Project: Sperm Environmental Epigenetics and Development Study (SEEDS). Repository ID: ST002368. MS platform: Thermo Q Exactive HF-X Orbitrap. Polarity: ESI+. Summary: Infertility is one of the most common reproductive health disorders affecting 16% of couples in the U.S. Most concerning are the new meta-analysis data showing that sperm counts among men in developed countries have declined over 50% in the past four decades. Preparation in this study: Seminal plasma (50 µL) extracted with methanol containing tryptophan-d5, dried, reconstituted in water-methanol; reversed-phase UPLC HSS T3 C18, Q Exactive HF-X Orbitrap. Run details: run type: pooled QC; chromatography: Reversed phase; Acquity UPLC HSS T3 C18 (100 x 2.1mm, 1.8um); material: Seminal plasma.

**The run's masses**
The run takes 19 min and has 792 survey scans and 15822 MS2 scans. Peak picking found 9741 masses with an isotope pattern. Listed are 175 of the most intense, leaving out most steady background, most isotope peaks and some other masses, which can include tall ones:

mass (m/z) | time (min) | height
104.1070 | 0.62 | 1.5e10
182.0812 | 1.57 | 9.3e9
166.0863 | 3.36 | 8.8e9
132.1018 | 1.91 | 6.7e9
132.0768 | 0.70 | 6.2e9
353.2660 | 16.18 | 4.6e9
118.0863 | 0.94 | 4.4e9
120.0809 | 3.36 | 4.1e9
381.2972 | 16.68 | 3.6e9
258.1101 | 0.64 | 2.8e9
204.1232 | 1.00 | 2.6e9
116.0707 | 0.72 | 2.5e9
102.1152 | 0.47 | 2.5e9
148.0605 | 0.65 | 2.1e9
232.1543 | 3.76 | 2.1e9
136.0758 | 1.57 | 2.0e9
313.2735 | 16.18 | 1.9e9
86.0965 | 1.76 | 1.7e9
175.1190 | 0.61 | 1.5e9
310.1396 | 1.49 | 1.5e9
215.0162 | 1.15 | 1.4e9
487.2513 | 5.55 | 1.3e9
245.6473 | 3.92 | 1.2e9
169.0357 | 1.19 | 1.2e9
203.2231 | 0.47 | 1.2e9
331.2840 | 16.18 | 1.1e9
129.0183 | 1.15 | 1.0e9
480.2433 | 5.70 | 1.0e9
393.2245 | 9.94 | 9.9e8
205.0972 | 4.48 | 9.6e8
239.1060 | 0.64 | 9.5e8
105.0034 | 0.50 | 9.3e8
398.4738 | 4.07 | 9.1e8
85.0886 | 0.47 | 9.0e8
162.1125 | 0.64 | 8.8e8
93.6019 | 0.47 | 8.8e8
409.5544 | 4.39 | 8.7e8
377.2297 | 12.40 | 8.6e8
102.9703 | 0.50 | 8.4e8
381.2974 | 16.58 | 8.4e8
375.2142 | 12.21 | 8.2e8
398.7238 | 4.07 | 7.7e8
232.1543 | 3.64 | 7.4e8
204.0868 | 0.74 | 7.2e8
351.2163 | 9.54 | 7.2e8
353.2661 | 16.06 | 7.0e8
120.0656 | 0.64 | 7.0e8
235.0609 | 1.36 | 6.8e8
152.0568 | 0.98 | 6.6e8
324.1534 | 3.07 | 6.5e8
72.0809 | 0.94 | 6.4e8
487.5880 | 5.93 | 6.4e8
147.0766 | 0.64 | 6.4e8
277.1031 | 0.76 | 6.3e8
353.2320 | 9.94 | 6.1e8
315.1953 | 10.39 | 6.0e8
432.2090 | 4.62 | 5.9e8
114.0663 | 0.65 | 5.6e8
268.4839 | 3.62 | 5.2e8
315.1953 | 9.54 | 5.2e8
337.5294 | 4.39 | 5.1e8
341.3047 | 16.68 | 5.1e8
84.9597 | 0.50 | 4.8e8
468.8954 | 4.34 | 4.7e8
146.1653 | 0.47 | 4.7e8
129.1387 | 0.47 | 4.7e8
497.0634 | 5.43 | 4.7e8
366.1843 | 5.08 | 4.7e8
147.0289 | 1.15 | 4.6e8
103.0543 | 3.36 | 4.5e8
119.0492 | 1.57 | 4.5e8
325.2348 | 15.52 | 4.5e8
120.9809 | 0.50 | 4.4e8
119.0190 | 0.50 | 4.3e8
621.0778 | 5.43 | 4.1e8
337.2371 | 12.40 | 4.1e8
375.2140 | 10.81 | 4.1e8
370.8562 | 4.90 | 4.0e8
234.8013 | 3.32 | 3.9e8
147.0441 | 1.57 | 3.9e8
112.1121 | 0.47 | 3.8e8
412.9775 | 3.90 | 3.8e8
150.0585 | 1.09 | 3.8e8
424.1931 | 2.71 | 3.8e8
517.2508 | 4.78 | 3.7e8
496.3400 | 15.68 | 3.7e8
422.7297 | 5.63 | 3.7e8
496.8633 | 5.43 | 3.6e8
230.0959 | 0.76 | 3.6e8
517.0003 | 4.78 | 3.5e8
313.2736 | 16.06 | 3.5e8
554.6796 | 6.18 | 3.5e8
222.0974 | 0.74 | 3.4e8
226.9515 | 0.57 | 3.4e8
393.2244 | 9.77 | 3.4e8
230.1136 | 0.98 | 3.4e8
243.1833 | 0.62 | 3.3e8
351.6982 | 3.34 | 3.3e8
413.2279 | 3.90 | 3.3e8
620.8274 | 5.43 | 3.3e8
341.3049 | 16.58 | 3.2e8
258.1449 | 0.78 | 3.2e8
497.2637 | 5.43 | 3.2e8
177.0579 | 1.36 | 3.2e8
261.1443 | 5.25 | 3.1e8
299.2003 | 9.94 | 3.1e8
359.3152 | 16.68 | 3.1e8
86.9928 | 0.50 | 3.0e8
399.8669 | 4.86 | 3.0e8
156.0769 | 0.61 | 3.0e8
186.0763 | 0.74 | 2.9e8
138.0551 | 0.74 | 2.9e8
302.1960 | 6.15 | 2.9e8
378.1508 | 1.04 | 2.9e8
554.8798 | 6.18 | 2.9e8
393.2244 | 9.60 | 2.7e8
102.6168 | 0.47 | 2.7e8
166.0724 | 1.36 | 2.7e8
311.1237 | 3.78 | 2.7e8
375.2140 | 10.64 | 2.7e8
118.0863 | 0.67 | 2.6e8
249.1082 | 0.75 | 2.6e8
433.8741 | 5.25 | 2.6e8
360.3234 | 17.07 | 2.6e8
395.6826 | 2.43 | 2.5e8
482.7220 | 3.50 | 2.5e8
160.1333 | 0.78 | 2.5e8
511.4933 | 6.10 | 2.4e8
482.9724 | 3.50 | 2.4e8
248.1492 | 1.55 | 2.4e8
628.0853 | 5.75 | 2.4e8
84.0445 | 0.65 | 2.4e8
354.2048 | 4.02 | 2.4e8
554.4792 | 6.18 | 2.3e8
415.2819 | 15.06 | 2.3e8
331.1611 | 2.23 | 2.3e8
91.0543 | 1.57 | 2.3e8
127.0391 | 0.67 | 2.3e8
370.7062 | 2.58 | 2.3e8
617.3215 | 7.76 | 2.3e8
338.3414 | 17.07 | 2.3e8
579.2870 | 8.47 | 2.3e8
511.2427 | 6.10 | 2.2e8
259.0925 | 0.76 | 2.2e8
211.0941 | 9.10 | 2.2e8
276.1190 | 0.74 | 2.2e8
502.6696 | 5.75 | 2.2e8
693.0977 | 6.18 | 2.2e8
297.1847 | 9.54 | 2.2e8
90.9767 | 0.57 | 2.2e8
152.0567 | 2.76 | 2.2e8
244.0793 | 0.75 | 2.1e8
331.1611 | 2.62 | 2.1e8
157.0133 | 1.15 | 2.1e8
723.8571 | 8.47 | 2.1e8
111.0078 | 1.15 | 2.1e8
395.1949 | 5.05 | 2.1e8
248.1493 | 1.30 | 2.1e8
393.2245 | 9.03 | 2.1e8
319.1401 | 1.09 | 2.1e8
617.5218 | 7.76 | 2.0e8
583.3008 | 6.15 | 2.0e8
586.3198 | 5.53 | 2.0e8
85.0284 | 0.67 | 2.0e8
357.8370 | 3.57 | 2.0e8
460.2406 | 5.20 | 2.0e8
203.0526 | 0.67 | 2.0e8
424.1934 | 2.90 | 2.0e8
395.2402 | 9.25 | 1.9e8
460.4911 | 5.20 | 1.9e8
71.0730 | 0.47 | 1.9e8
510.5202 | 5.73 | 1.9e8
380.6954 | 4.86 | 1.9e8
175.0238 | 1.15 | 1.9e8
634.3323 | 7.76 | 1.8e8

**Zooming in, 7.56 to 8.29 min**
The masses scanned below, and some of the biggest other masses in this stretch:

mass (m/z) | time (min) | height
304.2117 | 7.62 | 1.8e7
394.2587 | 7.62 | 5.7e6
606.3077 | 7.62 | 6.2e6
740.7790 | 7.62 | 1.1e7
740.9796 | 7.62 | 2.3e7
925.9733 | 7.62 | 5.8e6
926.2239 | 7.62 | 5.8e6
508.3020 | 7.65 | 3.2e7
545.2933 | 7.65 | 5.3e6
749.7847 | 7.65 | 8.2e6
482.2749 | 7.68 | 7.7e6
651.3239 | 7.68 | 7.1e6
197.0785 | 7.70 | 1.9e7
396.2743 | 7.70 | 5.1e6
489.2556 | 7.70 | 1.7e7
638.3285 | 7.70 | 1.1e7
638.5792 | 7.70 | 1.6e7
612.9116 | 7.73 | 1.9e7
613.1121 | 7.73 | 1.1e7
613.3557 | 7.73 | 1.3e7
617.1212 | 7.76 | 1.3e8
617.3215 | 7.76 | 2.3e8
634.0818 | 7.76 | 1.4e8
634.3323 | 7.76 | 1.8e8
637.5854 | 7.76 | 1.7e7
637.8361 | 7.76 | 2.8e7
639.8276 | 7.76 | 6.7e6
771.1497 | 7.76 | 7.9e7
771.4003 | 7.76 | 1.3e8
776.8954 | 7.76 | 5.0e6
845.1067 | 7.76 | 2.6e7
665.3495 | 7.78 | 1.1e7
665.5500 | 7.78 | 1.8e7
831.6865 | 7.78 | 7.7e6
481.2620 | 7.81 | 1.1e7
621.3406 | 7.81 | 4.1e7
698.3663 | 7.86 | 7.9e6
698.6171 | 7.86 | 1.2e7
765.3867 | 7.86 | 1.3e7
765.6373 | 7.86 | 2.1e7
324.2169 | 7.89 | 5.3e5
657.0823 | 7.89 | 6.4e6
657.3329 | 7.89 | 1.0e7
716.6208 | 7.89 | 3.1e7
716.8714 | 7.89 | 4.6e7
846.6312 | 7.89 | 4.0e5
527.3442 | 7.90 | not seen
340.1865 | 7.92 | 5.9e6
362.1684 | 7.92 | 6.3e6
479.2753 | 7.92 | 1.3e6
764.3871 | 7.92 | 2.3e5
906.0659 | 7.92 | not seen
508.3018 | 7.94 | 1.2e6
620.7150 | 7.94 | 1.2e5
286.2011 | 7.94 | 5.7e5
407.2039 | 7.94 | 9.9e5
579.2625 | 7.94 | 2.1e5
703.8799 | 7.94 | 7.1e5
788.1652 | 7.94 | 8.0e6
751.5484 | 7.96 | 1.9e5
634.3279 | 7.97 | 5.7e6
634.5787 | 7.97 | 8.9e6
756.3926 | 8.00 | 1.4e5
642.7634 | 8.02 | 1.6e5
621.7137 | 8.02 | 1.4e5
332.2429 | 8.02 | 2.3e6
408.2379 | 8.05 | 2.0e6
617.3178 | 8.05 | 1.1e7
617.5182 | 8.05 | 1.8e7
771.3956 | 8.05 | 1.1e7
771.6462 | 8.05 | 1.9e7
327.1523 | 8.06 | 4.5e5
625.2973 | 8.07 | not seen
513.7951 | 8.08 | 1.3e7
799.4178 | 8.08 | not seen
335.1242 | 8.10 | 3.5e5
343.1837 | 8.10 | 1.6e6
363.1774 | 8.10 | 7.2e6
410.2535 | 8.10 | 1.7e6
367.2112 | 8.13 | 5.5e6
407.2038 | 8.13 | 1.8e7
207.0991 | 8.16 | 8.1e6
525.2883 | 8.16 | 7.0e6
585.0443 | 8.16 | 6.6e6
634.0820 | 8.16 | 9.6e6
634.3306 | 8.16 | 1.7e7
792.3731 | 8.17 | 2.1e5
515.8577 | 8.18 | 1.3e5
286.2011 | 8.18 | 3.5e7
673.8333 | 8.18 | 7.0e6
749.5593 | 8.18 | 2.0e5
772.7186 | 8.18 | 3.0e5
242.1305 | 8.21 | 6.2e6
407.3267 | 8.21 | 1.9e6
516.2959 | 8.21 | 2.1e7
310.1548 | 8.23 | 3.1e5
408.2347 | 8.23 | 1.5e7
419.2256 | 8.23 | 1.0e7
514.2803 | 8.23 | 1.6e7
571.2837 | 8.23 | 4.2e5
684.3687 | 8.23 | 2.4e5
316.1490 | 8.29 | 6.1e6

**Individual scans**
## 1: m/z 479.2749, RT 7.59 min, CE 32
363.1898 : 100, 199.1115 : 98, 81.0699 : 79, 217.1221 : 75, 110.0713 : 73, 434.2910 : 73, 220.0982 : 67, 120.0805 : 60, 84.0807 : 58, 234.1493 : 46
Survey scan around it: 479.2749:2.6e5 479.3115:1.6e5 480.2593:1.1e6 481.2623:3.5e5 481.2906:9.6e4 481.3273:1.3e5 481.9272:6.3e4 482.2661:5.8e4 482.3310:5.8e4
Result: By mass alone: 120.0805 C8H10N+, 110.0713 C5H8N3+, 84.0807 C5H10N+, 81.0699 C6H9+. Possible markers: 120.0805 (phenylalanine immonium), 110.0713 (histidine immonium), 84.0807 (lysine or pipecolate immonium).

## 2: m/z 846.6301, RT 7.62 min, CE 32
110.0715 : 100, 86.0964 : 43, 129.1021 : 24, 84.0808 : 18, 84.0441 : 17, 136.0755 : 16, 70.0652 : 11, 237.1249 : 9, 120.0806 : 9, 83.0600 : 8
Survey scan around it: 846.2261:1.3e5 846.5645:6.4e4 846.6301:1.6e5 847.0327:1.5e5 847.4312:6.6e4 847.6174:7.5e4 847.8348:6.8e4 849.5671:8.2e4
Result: By mass alone: 136.0755 C8H10NO+, 129.1021 C6H13N2O+, 120.0806 C8H10N+, 110.0715 C5H8N3+, 86.0964 C5H12N+, 84.0808 C5H10N+, 84.0441 C4H6NO+, 83.0600 C4H7N2+, 70.0652 C4H8N+. Possible markers: 136.0755 (tyrosine immonium), 110.0715 (histidine immonium), 86.0964 (leucine or isoleucine immonium). The spectrum may be mixed.

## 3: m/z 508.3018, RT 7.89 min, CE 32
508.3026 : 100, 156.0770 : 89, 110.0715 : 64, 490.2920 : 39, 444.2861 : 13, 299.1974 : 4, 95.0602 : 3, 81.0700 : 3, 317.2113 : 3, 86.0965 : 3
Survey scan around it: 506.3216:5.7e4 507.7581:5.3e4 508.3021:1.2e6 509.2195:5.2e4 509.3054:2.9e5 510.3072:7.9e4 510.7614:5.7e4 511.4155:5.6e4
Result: Ion C26H42N3O7+, likely [M+H]+ of C26H41N3O7; structure open.
Assigned peaks:
- m/z 110.0715 C5H8N3+
- m/z 156.0770 C6H10N3O2+
- m/z 299.1974 C15H27N2O4+
- m/z 444.2861 C25H38N3O4+
- m/z 490.2920 C26H40N3O6+
- m/z 508.3026 C26H42N3O7+ precursor

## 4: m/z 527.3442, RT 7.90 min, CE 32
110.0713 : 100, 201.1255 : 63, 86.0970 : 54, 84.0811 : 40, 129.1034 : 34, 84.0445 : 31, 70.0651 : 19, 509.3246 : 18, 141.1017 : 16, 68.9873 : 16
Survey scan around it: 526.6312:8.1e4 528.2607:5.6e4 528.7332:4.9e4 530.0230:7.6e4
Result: Ion C26H47N4O7+, likely [M+H]+ of C26H46N4O7; structure open. This scan alone may not settle the call.
Assigned peaks:
- m/z 70.0651 C4H8N+
- m/z 84.0445 C4H6NO+
- m/z 84.0811 C5H10N+
- m/z 86.0970 C5H12N+
- m/z 110.0713 C5H8N3+
- m/z 141.1017 C7H13N2O+
- m/z 201.1255 C12H15N3+•

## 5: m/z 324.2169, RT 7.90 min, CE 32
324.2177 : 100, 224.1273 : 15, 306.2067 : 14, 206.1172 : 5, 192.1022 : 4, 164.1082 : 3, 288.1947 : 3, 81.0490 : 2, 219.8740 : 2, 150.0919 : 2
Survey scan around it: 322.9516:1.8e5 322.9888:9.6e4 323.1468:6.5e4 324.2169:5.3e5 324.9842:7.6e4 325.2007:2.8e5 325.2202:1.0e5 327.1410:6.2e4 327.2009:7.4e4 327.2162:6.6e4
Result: The ion is C18H30NO4+.

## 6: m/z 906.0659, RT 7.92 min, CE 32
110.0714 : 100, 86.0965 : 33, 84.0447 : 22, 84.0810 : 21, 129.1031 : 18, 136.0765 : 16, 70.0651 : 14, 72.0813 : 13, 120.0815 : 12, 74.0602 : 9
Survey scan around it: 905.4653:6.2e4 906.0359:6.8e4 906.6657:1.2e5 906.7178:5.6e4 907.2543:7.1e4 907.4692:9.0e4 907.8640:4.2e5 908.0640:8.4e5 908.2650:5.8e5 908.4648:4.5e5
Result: By mass alone: 110.0714 C5H8N3+, 86.0965 C5H12N+, 84.0810 C5H10N+, 84.0447 C4H6NO+, 74.0602 C3H8NO+, 72.0813 C4H10N+, 70.0651 C4H8N+. Possible markers: 110.0714 (histidine immonium), 86.0965 (leucine or isoleucine immonium), 84.0810 (lysine or pipecolate immonium).

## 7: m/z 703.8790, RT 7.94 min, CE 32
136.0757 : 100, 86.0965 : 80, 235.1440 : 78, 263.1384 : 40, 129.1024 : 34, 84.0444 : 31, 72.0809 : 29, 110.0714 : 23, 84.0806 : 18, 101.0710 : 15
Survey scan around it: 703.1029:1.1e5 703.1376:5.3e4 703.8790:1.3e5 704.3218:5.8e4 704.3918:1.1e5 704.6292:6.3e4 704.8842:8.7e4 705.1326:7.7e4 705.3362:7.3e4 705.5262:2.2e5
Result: By mass alone: 136.0757 C8H10NO+, 129.1024 C6H13N2O+, 110.0714 C5H8N3+, 101.0710 C4H9N2O+, 86.0965 C5H12N+, 84.0806 C5H10N+, 84.0444 C4H6NO+, 72.0809 C4H10N+. Possible markers: 136.0757 (tyrosine immonium), 110.0714 (histidine immonium), 86.0965 (leucine or isoleucine immonium). The spectrum may be mixed.

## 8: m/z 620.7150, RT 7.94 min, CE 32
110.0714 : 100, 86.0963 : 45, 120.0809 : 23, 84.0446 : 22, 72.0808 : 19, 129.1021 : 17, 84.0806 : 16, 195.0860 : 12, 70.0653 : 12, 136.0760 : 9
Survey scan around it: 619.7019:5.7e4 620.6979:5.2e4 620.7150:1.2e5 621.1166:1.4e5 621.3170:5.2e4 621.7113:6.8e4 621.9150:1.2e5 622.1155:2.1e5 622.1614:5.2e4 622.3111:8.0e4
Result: By mass alone: 136.0760 C8H10NO+, 129.1021 C6H13N2O+, 120.0809 C8H10N+, 110.0714 C5H8N3+, 86.0963 C5H12N+, 84.0806 C5H10N+, 84.0446 C4H6NO+, 72.0808 C4H10N+, 70.0653 C4H8N+. Possible markers: 120.0809 (phenylalanine immonium), 110.0714 (histidine immonium), 86.0963 (leucine or isoleucine immonium). The spectrum may be mixed.

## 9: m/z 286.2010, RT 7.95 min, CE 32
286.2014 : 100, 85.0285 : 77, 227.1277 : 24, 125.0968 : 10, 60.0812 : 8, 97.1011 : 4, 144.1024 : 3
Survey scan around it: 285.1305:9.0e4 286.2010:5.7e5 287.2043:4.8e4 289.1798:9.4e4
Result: CAR 8:1, C15H27NO4, [M+H]+; acylcarnitine by its class-specific fragments. Double-bond position and branching are not determined.
Assigned peaks:
- m/z 60.0812 C3H10N+
- m/z 85.0285 C4H5O2+
- m/z 97.1011 C7H13+
- m/z 125.0968 C8H13O+
- m/z 227.1277 C12H19O4+
- m/z 286.2014 C15H28NO4+ precursor

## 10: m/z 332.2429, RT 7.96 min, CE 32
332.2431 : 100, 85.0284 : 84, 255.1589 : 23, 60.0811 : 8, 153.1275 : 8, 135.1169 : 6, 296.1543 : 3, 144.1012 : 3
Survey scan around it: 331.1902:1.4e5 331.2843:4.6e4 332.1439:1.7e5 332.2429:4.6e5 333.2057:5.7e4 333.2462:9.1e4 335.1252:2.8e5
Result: acylcarnitine; CAR 10:0;O; C17H33NO5; [M+H]+.
Assigned peaks:
- m/z 60.0811 C3H10N+
- m/z 85.0284 C4H5O2+
- m/z 135.1169 C10H15+
- m/z 153.1275 C10H17O+
- m/z 255.1589 C14H23O4+
- m/z 332.2431 C17H34NO5+ precursor

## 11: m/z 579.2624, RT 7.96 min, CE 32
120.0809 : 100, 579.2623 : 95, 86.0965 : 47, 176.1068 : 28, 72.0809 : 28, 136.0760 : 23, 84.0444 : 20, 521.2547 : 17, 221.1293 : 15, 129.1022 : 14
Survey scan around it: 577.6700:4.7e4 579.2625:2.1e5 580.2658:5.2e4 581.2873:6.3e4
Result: By mass alone: 136.0760 C8H10NO+, 129.1022 C6H13N2O+, 120.0809 C8H10N+, 86.0965 C5H12N+, 84.0444 C4H6NO+, 72.0809 C4H10N+. Possible markers: 136.0760 (tyrosine immonium), 120.0809 (phenylalanine immonium), 86.0965 (leucine or isoleucine immonium). Candidate ion formulas, none certain: C22H39N6O12+, score 0.37.

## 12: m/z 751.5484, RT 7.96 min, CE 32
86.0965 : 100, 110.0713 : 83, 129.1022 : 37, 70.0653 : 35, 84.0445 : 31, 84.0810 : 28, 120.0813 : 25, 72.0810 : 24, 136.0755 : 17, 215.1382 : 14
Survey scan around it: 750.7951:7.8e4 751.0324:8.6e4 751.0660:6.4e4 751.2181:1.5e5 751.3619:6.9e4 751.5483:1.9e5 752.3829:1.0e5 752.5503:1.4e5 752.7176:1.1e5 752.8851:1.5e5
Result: By mass alone: 136.0755 C8H10NO+, 129.1022 C6H13N2O+, 120.0813 C8H10N+, 110.0713 C5H8N3+, 86.0965 C5H12N+, 84.0810 C5H10N+, 84.0445 C4H6NO+, 72.0810 C4H10N+, 70.0653 C4H8N+. Possible markers: 136.0755 (tyrosine immonium), 120.0813 (phenylalanine immonium), 110.0713 (histidine immonium). The spectrum may be mixed.

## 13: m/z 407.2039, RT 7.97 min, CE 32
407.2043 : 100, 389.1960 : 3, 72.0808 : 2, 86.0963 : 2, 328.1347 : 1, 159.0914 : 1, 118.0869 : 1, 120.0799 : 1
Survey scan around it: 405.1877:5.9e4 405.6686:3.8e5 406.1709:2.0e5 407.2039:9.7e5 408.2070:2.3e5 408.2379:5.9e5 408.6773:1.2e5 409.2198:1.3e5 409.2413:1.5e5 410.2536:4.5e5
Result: Level 4: C21H25F3N4O | [M+H]+.
Assigned peaks:
- m/z 72.0808 C4H10N+
- m/z 86.0963 C5H12N+
- m/z 120.0799 C8H10N+
- m/z 159.0914 C10H11N2+
- m/z 389.1960 C21H24F3N4+
- m/z 407.2043 C21H26F3N4O+ precursor

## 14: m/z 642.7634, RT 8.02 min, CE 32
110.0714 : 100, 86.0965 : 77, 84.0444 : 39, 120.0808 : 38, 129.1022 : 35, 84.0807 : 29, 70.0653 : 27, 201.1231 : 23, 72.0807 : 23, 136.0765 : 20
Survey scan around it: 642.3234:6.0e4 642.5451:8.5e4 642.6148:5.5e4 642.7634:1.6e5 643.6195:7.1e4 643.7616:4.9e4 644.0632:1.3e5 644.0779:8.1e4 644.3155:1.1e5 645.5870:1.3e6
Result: By mass alone: 129.1022 C6H13N2O+, 120.0808 C8H10N+, 110.0714 C5H8N3+, 86.0965 C5H12N+, 84.0807 C5H10N+, 84.0444 C4H6NO+, 72.0807 C4H10N+, 70.0653 C4H8N+. Possible markers: 120.0808 (phenylalanine immonium), 110.0714 (histidine immonium), 86.0965 (leucine or isoleucine immonium). The spectrum may be mixed.

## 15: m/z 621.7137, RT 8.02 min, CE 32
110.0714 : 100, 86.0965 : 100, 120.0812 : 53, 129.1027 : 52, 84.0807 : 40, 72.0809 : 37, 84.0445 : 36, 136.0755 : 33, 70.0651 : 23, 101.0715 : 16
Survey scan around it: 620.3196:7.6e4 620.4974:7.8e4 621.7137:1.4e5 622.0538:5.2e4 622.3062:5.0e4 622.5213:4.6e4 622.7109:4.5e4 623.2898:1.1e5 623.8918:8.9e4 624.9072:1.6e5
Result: By mass alone: 136.0755 C8H10NO+, 129.1027 C6H13N2O+, 120.0812 C8H10N+, 110.0714 C5H8N3+, 101.0715 C4H9N2O+, 86.0965 C5H12N+, 84.0807 C5H10N+, 84.0445 C4H6NO+, 72.0809 C4H10N+, 70.0651 C4H8N+. Possible markers: 136.0755 (tyrosine immonium), 120.0812 (phenylalanine immonium), 110.0714 (histidine immonium).

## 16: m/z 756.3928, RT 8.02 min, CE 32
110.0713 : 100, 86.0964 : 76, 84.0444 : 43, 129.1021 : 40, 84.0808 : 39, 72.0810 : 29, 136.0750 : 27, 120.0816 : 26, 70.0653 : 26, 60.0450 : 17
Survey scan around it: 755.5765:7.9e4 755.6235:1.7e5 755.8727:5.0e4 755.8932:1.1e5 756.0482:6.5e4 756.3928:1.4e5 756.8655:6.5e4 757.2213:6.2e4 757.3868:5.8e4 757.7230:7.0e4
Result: By mass alone: 129.1021 C6H13N2O+, 110.0713 C5H8N3+, 86.0964 C5H12N+, 84.0808 C5H10N+, 84.0444 C4H6NO+, 72.0810 C4H10N+, 70.0653 C4H8N+, 60.0450 C2H6NO+. Possible markers: 110.0713 (histidine immonium), 86.0964 (leucine or isoleucine immonium), 84.0808 (lysine or pipecolate immonium). The spectrum may be mixed.

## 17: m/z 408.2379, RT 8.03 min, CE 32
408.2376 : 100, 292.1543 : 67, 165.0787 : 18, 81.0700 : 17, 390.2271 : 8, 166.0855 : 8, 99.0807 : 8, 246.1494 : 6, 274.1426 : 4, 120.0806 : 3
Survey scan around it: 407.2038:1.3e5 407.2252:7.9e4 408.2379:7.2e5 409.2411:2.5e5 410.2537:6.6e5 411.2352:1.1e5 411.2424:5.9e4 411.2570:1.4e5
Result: The ion is C22H34NO6+.
Assigned peaks:
- m/z 81.0700 C6H9+
- m/z 99.0807 C6H11O+
- m/z 120.0806 C8H10N+
- m/z 165.0787 C9H11NO2+•
- m/z 166.0855 C9H12NO2+
- m/z 246.1494 C15H20NO2+
- m/z 292.1543 C16H22NO4+
- m/z 390.2271 C22H32NO5+
- m/z 408.2376 C22H34NO6+ precursor

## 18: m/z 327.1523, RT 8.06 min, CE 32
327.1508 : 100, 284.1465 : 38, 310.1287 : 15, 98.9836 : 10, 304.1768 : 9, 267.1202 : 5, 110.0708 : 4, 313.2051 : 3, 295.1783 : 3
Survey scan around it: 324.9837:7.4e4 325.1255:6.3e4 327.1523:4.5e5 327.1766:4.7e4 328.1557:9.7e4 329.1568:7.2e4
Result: Precursor loses HNCO to 284.1465. By mass alone: 110.0708 C5H8N3+.

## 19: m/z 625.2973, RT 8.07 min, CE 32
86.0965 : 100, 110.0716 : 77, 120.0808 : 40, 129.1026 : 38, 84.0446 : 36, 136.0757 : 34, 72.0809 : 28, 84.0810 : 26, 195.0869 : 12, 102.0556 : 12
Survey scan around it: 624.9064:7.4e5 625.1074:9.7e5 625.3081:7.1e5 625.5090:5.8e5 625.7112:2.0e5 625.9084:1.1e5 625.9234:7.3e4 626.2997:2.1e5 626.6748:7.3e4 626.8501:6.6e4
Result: Ion formula probably C31H41N6O8+. This spectrum alone may not be enough to confirm it.
Chance of each structure for C31H40N6O8 [M+H]+:
- 27% NC(=O)CCC(NC(=O)C(N)Cc1ccccc1)C(=O)N1CCCC1C(=O)NC(CO)C(=O)NC(Cc1ccccc1)C(=O)O
- 73% none of these
Assigned peaks:
- m/z 72.0809 C4H10N+
- m/z 84.0446 C4H6NO+
- m/z 84.0810 C5H10N+
- m/z 86.0965 C5H12N+
- m/z 102.0556 C4H8NO2+
- m/z 110.0716 C5H8N3+
- m/z 120.0808 C8H10N+
- m/z 129.1026 C6H13N2O+
- m/z 136.0757 C8H10NO+

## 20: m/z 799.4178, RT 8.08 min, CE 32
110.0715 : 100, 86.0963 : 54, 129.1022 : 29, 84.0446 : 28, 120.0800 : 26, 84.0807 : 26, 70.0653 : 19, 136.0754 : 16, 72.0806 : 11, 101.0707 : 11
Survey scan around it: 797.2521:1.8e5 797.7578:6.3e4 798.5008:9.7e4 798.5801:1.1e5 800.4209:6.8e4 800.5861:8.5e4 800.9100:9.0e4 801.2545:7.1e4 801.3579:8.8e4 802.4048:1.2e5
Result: By mass alone: 136.0754 C8H10NO+, 129.1022 C6H13N2O+, 110.0715 C5H8N3+, 101.0707 C4H9N2O+, 86.0963 C5H12N+, 84.0807 C5H10N+, 84.0446 C4H6NO+, 72.0806 C4H10N+, 70.0653 C4H8N+. Possible markers: 136.0754 (tyrosine immonium), 110.0715 (histidine immonium), 86.0963 (leucine or isoleucine immonium).

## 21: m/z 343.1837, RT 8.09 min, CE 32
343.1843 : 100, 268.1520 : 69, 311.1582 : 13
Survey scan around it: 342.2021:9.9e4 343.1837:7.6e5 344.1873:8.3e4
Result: Ion formula probably C14H28N2NaO6+.
Assigned peaks:
- m/z 268.1520 C12H23NNaO4+
- m/z 311.1582 C13H24N2NaO5+
- m/z 343.1843 C14H28N2NaO6+ precursor

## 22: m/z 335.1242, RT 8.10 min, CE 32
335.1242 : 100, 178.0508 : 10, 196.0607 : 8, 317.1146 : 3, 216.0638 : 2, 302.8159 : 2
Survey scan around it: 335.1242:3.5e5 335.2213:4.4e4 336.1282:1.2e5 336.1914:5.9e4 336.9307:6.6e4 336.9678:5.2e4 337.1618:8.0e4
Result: Ion formula probably C16H19N2O6+.
Assigned peaks:
- m/z 178.0508 C9H8NO3+
- m/z 196.0607 C9H10NO4+
- m/z 216.0638 C9H12O6+•
- m/z 317.1146 C16H17N2O5+
- m/z 335.1242 C16H19N2O6+ precursor

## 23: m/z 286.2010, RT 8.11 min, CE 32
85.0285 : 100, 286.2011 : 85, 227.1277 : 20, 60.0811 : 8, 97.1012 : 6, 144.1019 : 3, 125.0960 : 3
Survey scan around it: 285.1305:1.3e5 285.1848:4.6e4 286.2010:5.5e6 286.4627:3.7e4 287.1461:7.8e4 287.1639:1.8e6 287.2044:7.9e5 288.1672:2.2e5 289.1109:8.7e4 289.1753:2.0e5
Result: The ion is C15H28NO4+.
Assigned peaks:
- m/z 60.0811 C3H10N+
- m/z 85.0285 C4H5O2+
- m/z 97.1012 C7H13+
- m/z 227.1277 C12H19O4+
- m/z 286.2011 C15H28NO4+ precursor

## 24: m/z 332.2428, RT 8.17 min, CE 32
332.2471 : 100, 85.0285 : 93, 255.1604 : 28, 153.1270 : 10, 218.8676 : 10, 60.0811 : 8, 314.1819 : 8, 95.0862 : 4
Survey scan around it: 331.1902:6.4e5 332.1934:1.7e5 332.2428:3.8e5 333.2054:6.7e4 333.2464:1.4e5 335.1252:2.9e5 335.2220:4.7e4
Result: acylcarnitine; CAR 10:0;O; C17H33NO5; [M+H]+. Only the carbons, unsaturation and extra oxygens of the chain are known.
Assigned peaks:
- m/z 60.0811 C3H10N+
- m/z 85.0285 C4H5O2+
- m/z 95.0862 C7H11+
- m/z 153.1270 C10H17O+
- m/z 332.2471 C17H34NO5+ precursor

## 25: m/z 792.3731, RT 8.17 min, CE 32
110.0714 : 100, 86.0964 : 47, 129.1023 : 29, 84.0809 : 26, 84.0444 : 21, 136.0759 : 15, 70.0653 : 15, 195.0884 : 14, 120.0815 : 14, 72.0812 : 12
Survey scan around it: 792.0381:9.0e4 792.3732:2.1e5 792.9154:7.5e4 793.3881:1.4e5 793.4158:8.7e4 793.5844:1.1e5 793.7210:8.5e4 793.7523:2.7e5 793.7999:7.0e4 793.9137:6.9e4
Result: By mass alone: 136.0759 C8H10NO+, 129.1023 C6H13N2O+, 120.0815 C8H10N+, 110.0714 C5H8N3+, 86.0964 C5H12N+, 84.0809 C5H10N+, 84.0444 C4H6NO+, 72.0812 C4H10N+, 70.0653 C4H8N+. Possible markers: 110.0714 (histidine immonium), 86.0964 (leucine or isoleucine immonium), 84.0809 (lysine or pipecolate immonium). The spectrum may be mixed.

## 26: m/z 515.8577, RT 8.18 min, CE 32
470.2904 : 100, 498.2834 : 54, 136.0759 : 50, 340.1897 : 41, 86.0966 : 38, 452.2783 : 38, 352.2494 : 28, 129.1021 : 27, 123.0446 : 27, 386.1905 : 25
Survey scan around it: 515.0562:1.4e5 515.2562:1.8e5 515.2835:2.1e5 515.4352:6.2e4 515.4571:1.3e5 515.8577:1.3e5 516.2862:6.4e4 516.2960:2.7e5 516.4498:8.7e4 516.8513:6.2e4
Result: By mass alone: 136.0759 C8H10NO+, 129.1021 C6H13N2O+, 123.0446 C7H7O2+, 86.0966 C5H12N+. Possible markers: 136.0759 (tyrosine immonium), 86.0966 (leucine or isoleucine immonium). The spectrum may be mixed.

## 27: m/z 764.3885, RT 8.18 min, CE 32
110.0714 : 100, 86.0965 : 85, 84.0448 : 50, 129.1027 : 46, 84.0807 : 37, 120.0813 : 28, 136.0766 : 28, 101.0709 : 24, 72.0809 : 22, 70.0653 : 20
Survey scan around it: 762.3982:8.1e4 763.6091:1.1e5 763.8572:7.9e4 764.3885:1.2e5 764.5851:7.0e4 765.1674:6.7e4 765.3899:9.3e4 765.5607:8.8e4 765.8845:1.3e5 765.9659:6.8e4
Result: By mass alone: 129.1027 C6H13N2O+, 120.0813 C8H10N+, 110.0714 C5H8N3+, 101.0709 C4H9N2O+, 86.0965 C5H12N+, 84.0807 C5H10N+, 84.0448 C4H6NO+, 72.0809 C4H10N+, 70.0653 C4H8N+. Possible markers: 120.0813 (phenylalanine immonium), 110.0714 (histidine immonium), 86.0965 (leucine or isoleucine immonium). The spectrum may be mixed.

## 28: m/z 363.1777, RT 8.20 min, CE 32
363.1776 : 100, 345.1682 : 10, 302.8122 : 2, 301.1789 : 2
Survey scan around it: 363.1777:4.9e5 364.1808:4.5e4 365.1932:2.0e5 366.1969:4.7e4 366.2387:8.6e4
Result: The ion is C18H28NaO6+.
Assigned peaks:
- m/z 345.1682 C18H26NaO5+
- m/z 363.1776 C18H28NaO6+ precursor

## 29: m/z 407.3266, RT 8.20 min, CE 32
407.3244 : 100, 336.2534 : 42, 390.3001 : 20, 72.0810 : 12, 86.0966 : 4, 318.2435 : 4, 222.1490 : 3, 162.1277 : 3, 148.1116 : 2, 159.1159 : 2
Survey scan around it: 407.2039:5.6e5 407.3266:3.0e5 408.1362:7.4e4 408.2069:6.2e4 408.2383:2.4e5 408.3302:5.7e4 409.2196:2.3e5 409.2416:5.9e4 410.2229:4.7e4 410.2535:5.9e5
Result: Precursor loses NH3 to 390.3001. Candidate ion formulas, none certain: C24H43N2O3+, score 0.98. The first would be C24H42N2O3 as [M+H]+. Under C24H43N2O3+: assigned product ions: 390.3001 C24H40NO3+, 336.2534 C20H34NO3+, 318.2435 C20H32NO2+, 222.1490 C13H20NO2+, 162.1277 C11H16N+, 148.1116 C10H14N+, 86.0966 C5H12N+, 72.0810 C4H10N+. The spectrum may be mixed.

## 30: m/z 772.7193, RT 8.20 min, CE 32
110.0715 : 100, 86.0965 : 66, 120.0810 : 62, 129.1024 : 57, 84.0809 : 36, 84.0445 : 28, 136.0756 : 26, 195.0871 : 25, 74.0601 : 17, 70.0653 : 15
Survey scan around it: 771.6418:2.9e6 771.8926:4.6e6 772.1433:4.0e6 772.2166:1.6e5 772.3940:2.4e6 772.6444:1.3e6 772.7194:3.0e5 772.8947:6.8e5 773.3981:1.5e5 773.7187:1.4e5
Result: By mass alone: 136.0756 C8H10NO+, 129.1024 C6H13N2O+, 120.0810 C8H10N+, 110.0715 C5H8N3+, 86.0965 C5H12N+, 84.0809 C5H10N+, 84.0445 C4H6NO+, 74.0601 C3H8NO+, 70.0653 C4H8N+. Possible markers: 136.0756 (tyrosine immonium), 120.0810 (phenylalanine immonium), 110.0715 (histidine immonium). The spectrum may be mixed.

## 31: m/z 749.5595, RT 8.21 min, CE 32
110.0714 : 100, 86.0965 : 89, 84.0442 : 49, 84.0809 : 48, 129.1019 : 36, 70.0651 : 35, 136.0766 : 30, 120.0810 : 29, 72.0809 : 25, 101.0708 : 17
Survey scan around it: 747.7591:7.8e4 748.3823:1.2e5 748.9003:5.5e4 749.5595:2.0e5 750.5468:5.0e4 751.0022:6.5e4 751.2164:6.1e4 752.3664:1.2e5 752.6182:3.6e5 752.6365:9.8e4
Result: By mass alone: 120.0810 C8H10N+, 110.0714 C5H8N3+, 101.0708 C4H9N2O+, 86.0965 C5H12N+, 84.0809 C5H10N+, 84.0442 C4H6NO+, 72.0809 C4H10N+, 70.0651 C4H8N+. Possible markers: 120.0810 (phenylalanine immonium), 110.0714 (histidine immonium), 86.0965 (leucine or isoleucine immonium).

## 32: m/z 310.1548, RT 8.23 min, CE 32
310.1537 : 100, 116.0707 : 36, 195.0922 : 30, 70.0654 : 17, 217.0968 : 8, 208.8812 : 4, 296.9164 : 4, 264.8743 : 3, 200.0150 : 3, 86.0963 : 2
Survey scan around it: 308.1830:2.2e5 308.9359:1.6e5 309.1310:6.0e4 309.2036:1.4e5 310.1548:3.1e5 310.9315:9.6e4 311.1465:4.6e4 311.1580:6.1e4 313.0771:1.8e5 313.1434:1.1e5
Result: Ion formula probably C18H20N3O2+.
Chance of each structure for C18H19N3O2 [M+H]+:
- 15% O=C(O)C1CCCN1C(=Nc1ccccc1)Nc1ccccc1 (in silico)
- 85% none of these
Assigned peaks:
- m/z 70.0654 C4H8N+
- m/z 86.0963 C5H12N+
- m/z 116.0707 C5H10NO2+
- m/z 195.0922 C13H11N2+
- m/z 217.0968 C12H13N2O2+
- m/z 310.1537 C18H20N3O2+ precursor

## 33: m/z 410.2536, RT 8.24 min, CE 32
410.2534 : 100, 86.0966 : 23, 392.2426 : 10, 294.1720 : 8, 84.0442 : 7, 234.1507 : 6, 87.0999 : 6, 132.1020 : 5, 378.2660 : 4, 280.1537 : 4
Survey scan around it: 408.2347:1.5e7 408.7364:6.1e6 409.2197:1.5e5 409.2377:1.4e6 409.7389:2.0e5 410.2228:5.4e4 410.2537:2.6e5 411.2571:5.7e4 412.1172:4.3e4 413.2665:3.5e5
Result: The ion is C22H36NO6+.
Assigned peaks:
- m/z 84.0442 C4H6NO+
- m/z 86.0966 C5H12N+
- m/z 132.1020 C6H14NO2+
- m/z 280.1537 C15H22NO4+
- m/z 392.2426 C22H34NO5+
- m/z 410.2534 C22H36NO6+ precursor

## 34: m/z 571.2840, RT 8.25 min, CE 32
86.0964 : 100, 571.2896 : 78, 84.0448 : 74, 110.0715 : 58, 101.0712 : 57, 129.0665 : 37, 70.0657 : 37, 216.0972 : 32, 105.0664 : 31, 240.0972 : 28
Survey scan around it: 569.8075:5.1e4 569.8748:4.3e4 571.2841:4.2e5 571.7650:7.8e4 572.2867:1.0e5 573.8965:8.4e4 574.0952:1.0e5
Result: By mass alone: 129.0665 C5H9N2O2+, 110.0715 C5H8N3+, 105.0664 C3H9N2O2+, 101.0712 C4H9N2O+, 86.0964 C5H12N+, 84.0448 C4H6NO+, 70.0657 C4H8N+. Possible markers: 110.0715 (histidine immonium), 84.0448 (glutamate or glutamine fragment), 70.0657 (proline immonium).

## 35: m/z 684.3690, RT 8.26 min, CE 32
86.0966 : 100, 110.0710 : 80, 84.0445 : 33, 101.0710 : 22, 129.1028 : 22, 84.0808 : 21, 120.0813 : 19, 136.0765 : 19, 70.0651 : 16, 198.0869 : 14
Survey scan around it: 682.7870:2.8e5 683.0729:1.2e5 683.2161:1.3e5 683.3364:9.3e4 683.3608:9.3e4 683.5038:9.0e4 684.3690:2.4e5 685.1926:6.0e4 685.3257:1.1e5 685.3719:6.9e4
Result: By mass alone: 129.1028 C6H13N2O+, 120.0813 C8H10N+, 110.0710 C5H8N3+, 101.0710 C4H9N2O+, 86.0966 C5H12N+, 84.0808 C5H10N+, 84.0445 C4H6NO+, 70.0651 C4H8N+. Possible markers: 120.0813 (phenylalanine immonium), 110.0710 (histidine immonium), 86.0966 (leucine or isoleucine immonium).

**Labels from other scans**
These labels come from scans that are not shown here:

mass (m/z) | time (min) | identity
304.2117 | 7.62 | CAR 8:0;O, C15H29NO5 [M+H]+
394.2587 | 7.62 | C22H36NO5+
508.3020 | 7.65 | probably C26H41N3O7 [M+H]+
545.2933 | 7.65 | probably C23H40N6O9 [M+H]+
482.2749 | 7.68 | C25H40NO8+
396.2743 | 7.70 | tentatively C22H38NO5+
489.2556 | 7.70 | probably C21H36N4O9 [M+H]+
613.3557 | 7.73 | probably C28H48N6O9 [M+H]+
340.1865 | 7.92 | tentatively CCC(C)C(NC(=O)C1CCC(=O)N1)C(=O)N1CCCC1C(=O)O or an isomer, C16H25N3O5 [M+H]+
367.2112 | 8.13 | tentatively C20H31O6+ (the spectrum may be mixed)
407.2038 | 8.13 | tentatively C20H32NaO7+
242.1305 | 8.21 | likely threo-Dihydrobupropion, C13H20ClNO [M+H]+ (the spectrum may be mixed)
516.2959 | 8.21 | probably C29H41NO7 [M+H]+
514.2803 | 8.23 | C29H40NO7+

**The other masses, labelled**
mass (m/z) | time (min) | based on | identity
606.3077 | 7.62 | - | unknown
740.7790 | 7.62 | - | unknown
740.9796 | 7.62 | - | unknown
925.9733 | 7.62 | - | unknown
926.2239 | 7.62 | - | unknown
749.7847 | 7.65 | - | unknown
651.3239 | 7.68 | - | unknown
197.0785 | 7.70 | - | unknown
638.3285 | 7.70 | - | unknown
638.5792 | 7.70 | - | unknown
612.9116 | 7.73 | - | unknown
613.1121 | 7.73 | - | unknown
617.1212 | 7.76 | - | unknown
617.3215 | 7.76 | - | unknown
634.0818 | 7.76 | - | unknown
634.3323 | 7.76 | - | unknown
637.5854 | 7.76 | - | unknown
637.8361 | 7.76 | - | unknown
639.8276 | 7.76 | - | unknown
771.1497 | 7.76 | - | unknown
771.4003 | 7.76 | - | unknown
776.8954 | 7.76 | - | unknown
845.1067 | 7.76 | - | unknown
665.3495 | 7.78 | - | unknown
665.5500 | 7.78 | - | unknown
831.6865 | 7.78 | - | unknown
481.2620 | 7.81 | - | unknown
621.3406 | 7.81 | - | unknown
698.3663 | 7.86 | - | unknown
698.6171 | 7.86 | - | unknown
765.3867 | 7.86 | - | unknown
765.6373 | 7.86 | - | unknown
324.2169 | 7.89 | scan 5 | probably C18H30NO4+
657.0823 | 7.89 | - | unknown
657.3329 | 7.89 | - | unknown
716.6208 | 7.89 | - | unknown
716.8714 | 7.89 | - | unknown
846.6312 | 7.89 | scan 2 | unknown
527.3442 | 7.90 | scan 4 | probably C26H46N4O7 [M+H]+ (not in the survey scan, so doubtful)
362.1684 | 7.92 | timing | probably [M+Na]+ of the molecule that gives 340.1865 (tentatively CCC(C)C(NC(=O)C1CCC(=O)N1)C(=O)N1CCCC1C(=O)O or an isomer)
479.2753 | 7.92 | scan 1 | unknown
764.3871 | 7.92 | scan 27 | unknown
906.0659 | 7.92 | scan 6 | unknown
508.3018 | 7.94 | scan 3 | probably C26H41N3O7 [M+H]+
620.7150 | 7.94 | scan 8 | unknown
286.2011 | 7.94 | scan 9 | CAR 8:1, C15H27NO4 [M+H]+
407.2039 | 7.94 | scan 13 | probably C21H25F3N4O [M+H]+
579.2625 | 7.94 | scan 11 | unknown
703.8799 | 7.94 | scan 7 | unknown
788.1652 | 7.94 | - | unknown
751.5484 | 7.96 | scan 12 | unknown
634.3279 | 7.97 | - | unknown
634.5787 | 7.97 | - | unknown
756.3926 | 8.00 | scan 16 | unknown
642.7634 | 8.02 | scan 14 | unknown
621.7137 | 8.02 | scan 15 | unknown
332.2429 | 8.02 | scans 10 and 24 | CAR 10:0;O, C17H33NO5 [M+H]+
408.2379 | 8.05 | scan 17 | C22H34NO6+
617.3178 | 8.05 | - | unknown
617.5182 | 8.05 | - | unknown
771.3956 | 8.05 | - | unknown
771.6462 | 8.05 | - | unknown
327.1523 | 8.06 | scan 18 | unknown
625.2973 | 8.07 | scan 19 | tentatively C31H41N6O8+ (not in the survey scan, so doubtful)
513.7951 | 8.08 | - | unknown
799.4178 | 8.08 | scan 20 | unknown
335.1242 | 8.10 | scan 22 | tentatively C16H19N2O6+
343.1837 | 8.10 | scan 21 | tentatively C14H28N2NaO6+
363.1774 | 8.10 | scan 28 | C18H28NaO6+
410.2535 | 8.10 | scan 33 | C22H36NO6+
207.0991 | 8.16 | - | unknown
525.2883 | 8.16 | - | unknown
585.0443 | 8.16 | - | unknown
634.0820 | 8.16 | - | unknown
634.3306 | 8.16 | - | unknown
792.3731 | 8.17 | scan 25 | unknown
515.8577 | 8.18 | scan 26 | unknown
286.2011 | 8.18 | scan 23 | C15H28NO4+
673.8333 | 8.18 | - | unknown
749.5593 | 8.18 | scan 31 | unknown
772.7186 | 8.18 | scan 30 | unknown
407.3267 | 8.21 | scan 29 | unknown
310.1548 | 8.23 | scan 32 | tentatively C18H20N3O2+
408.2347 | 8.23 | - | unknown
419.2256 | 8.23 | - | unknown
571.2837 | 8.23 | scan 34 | unknown
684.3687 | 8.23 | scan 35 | unknown
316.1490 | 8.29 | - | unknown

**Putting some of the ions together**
- At 7.92 min, 2 masses probably come from one molecule, tentatively CCC(C)C(NC(=O)C1CCC(=O)N1)C(=O)N1CCCC1C(=O)O or an isomer (C16H25N3O5): 340.1865 [M+H]+ and 362.1684 [M+Na]+.